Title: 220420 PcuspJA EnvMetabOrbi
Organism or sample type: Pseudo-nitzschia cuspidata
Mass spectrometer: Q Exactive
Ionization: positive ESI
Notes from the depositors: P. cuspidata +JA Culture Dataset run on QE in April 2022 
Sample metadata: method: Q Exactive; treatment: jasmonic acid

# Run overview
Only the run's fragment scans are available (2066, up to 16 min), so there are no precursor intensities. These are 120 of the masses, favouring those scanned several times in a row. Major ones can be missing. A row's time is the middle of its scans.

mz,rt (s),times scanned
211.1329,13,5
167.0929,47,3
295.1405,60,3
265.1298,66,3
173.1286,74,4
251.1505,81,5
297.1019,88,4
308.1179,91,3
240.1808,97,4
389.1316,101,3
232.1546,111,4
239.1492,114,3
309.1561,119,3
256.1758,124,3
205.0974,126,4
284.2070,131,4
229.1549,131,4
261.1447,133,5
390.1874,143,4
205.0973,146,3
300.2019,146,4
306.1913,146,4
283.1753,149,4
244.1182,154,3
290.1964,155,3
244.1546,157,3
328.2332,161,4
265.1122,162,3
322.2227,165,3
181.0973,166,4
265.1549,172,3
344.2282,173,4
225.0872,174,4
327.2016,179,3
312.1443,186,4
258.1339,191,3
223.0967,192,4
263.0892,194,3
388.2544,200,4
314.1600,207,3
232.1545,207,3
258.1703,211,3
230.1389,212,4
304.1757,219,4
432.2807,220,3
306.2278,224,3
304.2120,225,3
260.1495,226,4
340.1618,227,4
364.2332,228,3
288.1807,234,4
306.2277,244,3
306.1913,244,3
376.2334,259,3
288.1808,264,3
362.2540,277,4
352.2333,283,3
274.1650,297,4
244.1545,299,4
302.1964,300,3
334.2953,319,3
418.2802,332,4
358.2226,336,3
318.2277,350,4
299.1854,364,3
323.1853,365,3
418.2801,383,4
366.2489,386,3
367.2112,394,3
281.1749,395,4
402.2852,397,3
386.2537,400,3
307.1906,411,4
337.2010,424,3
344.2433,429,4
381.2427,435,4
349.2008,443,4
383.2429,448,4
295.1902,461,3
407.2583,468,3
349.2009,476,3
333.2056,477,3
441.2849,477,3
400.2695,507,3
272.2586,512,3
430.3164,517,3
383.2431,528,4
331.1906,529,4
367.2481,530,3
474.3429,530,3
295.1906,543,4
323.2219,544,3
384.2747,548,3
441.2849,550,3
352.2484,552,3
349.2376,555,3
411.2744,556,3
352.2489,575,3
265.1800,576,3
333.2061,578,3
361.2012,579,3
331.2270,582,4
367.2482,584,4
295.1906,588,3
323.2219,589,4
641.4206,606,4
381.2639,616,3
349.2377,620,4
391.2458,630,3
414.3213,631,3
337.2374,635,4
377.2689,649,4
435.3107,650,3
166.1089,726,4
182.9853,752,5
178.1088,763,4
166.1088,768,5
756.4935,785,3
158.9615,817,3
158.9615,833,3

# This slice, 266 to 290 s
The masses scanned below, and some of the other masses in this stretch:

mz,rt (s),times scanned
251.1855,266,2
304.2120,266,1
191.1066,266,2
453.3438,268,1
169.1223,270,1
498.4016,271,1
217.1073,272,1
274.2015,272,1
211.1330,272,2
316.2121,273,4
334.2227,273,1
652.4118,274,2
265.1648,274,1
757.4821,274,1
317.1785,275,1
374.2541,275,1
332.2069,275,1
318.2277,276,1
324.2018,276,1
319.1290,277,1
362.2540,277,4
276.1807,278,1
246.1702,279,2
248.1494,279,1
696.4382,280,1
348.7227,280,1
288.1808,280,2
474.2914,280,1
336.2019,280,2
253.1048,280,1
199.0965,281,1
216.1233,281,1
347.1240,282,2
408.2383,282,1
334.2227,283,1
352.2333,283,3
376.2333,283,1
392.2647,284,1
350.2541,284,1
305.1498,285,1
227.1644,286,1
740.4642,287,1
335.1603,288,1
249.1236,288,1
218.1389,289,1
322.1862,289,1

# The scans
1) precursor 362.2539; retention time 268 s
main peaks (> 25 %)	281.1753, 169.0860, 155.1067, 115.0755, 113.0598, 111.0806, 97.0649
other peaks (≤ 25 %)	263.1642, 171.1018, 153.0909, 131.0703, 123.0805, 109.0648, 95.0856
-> Peaks explained: 169.0860 C9H13O3+, 155.1067 C9H15O2+, 115.0755 C6H11O2+, 113.0598 C6H9O2+, 111.0806 C7H11O+, 97.0649 C6H9O+. C18H36NO6+; most likely C18H32O6 as [M+NH4]+. No structure assigned. Confidence 0.97.

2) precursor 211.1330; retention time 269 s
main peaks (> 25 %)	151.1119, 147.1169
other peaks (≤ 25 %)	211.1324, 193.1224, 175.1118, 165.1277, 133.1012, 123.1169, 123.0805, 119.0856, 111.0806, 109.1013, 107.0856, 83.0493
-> The ion is C12H19O3+. Confidence 1.00.

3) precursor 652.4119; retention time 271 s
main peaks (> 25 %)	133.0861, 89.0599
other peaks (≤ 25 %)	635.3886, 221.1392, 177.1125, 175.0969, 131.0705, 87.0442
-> C28H58O15, [M+NH4]+: HO-PEG14-OH or an isomer (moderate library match). OCCOCCOCCOCCOCCOCCOCCOCCOCCOCCOCCOCCOCCOCCO

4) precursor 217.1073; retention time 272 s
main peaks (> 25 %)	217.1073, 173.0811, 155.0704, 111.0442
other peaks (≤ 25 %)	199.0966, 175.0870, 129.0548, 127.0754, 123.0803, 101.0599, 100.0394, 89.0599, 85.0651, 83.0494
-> Fragments: 173.0811 C8H13O4+, 155.0704 C8H11O3+, 129.0548 C6H9O3+, 111.0442 C6H7O2+. Tentatively Lactone G (AA-DEG), O=C1CCCCC(=O)OCCOCCO1 (C10H16O5, [M+H]+). Confidence 0.62.
Chance of each structure for C10H16O5 [M+H]+:
  Lactone G (AA-DEG), O=C1CCCCC(=O)OCCOCCO1: 0.62
  other: 0.38

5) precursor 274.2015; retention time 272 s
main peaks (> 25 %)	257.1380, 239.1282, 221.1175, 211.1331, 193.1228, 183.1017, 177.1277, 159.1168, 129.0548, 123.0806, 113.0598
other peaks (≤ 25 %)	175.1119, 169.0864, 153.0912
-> C14H28NO4+; most likely C14H24O4 as [M+NH4]+. No structure assigned. Confidence 0.86.

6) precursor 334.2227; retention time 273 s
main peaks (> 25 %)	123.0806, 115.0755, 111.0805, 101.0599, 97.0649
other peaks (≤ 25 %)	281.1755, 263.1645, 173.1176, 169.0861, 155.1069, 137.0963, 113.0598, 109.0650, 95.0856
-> C16H32NO6+; most likely C16H28O6 as [M+NH4]+. No structure assigned. Confidence 0.96.

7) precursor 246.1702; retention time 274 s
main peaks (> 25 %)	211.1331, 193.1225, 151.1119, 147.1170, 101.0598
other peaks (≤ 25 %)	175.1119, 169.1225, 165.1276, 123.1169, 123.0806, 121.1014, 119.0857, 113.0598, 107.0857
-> The ion is C12H24NO4+. Confidence 1.00.

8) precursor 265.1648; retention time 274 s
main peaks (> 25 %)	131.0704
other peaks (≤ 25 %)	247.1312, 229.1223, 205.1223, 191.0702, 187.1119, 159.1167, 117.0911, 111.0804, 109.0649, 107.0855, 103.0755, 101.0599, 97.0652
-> Fragment formulas: 131.0704 C6H11O3+, 117.0911 C6H13O2+, 103.0755 C5H11O2+. C12H25O6+; most likely C12H24O6 as [M+H]+. No structure assigned. Confidence 0.94.
Chance of each structure for C12H24O6 [M+H]+:
  CC(O)COC(C)COC(C)COC(C)C(=O)O (in silico): 0.15
  2-[2-(2-hydroxypropoxy)propoxy]propyl 2-hydroxypropanoate, CC(O)COC(C)COC(C)COC(=O)C(C)O: 0.05
  18-Crown-6, C1COCCOCCOCCOCCOCCO1: 0.03
  other: 0.77

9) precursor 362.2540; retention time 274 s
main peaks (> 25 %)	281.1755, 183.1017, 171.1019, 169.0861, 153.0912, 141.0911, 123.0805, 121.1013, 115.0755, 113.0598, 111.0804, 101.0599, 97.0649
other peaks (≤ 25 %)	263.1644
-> Assigned ions: 183.1017 C10H15O3+, 169.0861 C9H13O3+, 141.0911 C8H13O2+, 115.0755 C6H11O2+, 101.0599 C5H9O2+, 97.0649 C6H9O+. C18H36NO6+; most likely C18H32O6 as [M+NH4]+. No structure assigned. Confidence 0.97.

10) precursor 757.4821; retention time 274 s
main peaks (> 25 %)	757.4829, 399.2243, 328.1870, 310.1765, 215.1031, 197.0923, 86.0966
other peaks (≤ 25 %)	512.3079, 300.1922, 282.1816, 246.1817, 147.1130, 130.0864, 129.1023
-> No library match. No formula scored well. Small ions: 147.1130 C6H15N2O2+, 130.0864 C6H12NO2+, 129.1023 C6H13N2O+, 86.0966 C5H12N+. Commonly read as 86.0966 (leucine or isoleucine immonium), though other structures fit.

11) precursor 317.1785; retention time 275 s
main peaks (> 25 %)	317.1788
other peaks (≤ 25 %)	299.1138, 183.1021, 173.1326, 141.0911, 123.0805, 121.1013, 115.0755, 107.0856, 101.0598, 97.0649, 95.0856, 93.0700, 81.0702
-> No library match. No formula scored well. Small ions: 115.0755 C6H11O2+, 101.0598 C5H9O2+, 97.0649 C6H9O+, 95.0856 C7H11+, 81.0702 C6H9+.

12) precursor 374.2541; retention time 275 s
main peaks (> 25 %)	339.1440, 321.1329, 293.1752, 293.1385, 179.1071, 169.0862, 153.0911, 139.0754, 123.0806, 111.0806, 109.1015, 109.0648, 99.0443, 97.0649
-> C19H36NO6+; most likely C19H32O6 as [M+NH4]+. No structure assigned. Confidence 0.90.

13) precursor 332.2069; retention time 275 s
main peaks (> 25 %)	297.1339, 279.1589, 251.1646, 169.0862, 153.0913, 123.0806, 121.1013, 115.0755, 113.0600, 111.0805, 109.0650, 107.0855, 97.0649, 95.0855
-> Ion formula probably C16H30NO6+. Confidence 0.65.

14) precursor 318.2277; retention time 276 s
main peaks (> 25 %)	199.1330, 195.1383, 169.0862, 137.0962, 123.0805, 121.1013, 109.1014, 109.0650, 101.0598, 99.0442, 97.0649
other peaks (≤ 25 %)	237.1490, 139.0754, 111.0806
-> Ion formula probably C16H32NO5+. Confidence 0.61.

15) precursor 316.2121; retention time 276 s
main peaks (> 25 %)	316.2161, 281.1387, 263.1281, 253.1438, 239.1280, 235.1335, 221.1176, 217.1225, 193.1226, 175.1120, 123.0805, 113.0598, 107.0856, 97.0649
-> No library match. No formula scored well. Small ions: 113.0598 C6H9O2+, 107.0856 C8H11+, 97.0649 C6H9O+.

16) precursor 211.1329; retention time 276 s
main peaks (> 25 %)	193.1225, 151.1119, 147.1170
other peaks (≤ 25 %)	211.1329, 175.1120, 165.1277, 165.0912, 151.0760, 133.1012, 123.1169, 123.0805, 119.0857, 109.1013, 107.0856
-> The ion is C12H19O3+. Confidence 1.00.

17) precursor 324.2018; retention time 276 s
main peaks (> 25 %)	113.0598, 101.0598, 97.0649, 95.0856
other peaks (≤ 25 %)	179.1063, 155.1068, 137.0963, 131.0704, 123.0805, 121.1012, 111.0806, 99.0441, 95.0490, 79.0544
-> Peaks explained: 113.0598 C6H9O2+, 101.0598 C5H9O2+, 97.0649 C6H9O+, 95.0856 C7H11+. C14H30NO7+; most likely C14H26O7 as [M+NH4]+. No structure assigned. Confidence 0.90.

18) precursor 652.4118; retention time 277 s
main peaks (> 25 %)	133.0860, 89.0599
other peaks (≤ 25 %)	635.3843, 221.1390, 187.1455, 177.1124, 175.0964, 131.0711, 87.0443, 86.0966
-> C28H58O15, [M+NH4]+: HO-PEG14-OH or an isomer (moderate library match). OCCOCCOCCOCCOCCOCCOCCOCCOCCOCCOCCOCCOCCOCCO

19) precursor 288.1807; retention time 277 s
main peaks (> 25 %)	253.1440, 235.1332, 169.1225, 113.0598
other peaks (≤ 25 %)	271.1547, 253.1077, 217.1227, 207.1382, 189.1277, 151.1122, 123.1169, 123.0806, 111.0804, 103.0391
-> The ion is C14H26NO5+. Confidence 1.00.

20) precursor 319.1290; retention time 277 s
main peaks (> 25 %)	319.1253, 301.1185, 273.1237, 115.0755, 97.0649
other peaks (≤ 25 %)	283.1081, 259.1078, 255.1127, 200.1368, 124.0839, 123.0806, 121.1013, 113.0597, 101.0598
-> Fragments: 301.1185 C16H17N2O4+, 115.0755 C6H11O2+, 97.0649 C6H9O+. C16H19N2O5+; most likely C16H18N2O5 as [M+H]+. No structure assigned. Confidence 0.83.

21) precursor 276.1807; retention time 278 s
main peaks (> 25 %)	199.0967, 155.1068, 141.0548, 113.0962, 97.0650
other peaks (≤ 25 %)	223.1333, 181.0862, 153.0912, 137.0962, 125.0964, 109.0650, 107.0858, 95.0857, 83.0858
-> C13H26NO5+; most likely C13H22O5 as [M+NH4]+. No structure assigned. Confidence 0.94.

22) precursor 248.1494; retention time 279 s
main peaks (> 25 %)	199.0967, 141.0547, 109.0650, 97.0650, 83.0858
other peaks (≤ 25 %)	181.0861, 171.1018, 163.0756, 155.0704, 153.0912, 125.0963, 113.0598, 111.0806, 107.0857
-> C11H22NO5+; most likely C11H18O5 as [M+NH4]+. No structure assigned. Confidence 0.99.

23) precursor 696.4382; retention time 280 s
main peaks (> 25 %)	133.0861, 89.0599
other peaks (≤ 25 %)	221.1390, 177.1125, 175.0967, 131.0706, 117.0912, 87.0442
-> Peaks explained: 89.0599 C4H9O2+, 87.0442 C4H7O2+. [M+NH4]+ of C30H62O16, probably HO-PEG15-OH, OCCOCCOCCOCCOCCOCCOCCOCCOCCOCCOCCOCCOCCOCCOCCO. Confidence 0.89. Class: Organooxygen compounds.
Chance of each structure for C30H62O16 [M+NH4]+:
  HO-PEG15-OH, OCCOCCOCCOCCOCCOCCOCCOCCOCCOCCOCCOCCOCCOCCOCCO: 0.89
  other: 0.11

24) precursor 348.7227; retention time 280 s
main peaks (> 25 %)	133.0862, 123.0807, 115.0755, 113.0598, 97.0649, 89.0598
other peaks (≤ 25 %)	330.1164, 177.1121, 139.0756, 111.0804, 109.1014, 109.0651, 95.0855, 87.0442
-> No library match. No formula scored well. Small ions: 115.0755 C6H11O2+, 113.0598 C6H9O2+, 97.0649 C6H9O+, 95.0855 C7H11+, 89.0598 C4H9O2+. Commonly read as 89.0598 (polyethylene glycol unit), though other structures fit.

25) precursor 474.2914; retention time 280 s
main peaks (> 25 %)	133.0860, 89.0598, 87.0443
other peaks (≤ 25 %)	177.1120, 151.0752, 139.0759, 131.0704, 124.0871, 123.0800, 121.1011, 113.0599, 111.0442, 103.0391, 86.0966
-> Ion formula probably C20H44NO11+. This spectrum alone may not be enough to confirm it. Confidence 0.73.

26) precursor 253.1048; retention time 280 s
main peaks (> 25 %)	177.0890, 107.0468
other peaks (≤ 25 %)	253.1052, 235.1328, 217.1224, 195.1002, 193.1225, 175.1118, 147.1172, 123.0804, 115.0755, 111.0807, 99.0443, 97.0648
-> Comes out with scan 22, and together they fit one molecule, C11H18O5, as [M+NH4]+ there and [M+Na]+ here. So this ion is probably C11H18NaO5+.

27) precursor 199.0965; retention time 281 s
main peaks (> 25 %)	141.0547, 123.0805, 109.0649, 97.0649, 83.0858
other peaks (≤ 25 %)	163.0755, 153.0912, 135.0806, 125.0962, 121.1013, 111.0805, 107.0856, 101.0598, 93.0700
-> Peaks explained: 97.0649 C6H9O+, 83.0858 C6H11+. The ion is C10H15O4+. Confidence 1.00.

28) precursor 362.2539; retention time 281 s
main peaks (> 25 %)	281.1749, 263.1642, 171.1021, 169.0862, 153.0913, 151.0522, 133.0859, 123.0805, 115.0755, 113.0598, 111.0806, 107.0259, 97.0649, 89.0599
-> C18H36NO6+; most likely C18H32O6 as [M+NH4]+. No structure assigned. Confidence 0.95.

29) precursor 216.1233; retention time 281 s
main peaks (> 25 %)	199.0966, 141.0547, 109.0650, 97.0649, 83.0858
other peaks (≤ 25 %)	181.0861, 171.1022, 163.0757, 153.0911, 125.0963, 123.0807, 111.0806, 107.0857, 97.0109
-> Fragment formulas: 199.0966 C10H15O4+, 141.0547 C7H9O3+, 97.0649 C6H9O+, 83.0858 C6H11+. C10H18NO4+; most likely C10H14O4 as [M+NH4]+. No structure assigned. Confidence 0.98.

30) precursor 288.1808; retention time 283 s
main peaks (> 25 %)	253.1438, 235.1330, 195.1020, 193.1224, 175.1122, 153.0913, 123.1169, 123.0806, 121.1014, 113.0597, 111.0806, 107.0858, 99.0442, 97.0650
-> The ion is C14H26NO5+. Confidence 1.00.

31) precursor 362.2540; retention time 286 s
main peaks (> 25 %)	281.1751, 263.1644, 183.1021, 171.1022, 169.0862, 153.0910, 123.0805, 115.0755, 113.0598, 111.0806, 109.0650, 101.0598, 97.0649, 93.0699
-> Peaks explained: 281.1751 C16H25O4+, 153.0910 C9H13O2+, 115.0755 C6H11O2+, 113.0598 C6H9O2+, 111.0806 C7H11O+, 97.0649 C6H9O+. C18H36NO6+; most likely C18H32O6 as [M+NH4]+. No structure assigned. Confidence 0.97.

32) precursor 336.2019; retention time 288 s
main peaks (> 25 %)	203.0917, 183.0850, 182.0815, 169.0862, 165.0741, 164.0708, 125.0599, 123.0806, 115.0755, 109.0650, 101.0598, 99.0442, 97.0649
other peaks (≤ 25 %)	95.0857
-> The ion is C15H30NO7+. Confidence 0.98.

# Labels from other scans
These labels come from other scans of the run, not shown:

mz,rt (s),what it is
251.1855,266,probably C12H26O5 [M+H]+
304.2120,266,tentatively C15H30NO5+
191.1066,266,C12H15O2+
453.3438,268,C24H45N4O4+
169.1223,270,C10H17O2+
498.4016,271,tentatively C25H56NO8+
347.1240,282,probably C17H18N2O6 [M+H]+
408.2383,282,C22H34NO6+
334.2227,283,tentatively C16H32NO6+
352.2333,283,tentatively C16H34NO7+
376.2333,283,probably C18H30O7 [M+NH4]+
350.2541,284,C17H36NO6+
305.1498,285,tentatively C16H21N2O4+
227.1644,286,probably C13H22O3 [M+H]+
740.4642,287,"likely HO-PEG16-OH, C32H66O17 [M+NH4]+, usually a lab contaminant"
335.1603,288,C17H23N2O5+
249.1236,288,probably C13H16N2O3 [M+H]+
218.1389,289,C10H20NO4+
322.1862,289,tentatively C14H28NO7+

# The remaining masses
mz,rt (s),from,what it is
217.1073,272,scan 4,"tentatively Lactone G (AA-DEG), C10H16O5 [M+H]+, usually a lab contaminant"
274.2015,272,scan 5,probably C14H24O4 [M+NH4]+
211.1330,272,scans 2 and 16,C12H19O3+
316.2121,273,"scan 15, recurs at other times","unlabelled (perhaps background, or a peak's tail)"
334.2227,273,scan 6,probably C16H28O6 [M+NH4]+
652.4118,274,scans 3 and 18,"tentatively HO-PEG14-OH or an isomer, C28H58O15 [M+NH4]+, usually a lab contaminant"
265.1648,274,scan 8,probably C12H24O6 [M+H]+
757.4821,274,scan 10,unlabelled
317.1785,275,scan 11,unlabelled
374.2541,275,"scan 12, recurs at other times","probably C19H32O6 [M+NH4]+ (perhaps background, or a peak's tail)"
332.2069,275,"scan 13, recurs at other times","tentatively C16H30NO6+ (perhaps background, or a peak's tail)"
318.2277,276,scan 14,tentatively C16H32NO5+
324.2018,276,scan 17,probably C14H26O7 [M+NH4]+
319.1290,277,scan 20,probably C16H18N2O5 [M+H]+
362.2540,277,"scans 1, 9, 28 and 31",probably C18H32O6 [M+NH4]+
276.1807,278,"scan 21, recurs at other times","probably C13H22O5 [M+NH4]+ (perhaps background, or a peak's tail)"
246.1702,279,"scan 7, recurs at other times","C12H24NO4+ (perhaps background, or a peak's tail)"
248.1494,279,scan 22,probably C11H18O5 [M+NH4]+
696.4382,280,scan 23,"likely HO-PEG15-OH, C30H62O16 [M+NH4]+, usually a lab contaminant"
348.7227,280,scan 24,unlabelled
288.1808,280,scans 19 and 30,C14H26NO5+
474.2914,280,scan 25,tentatively C20H44NO11+
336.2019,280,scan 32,C15H30NO7+
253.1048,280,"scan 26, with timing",probably [M+Na]+ of the molecule that gives 248.1494 (C11H18O5)
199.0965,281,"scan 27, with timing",probably [M+H]+ of the molecule that gives 216.1233 (C10H14O4)
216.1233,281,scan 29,probably C10H14O4 [M+NH4]+
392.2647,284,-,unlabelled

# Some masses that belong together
- At 279 s, 2 masses probably come from one molecule, C11H18O5: 248.1494 [M+NH4]+ and 253.1048 [M+Na]+.
- At 281 s, 2 masses probably come from one molecule, C10H14O4: 216.1233 [M+NH4]+ and 199.0965 [M+H]+.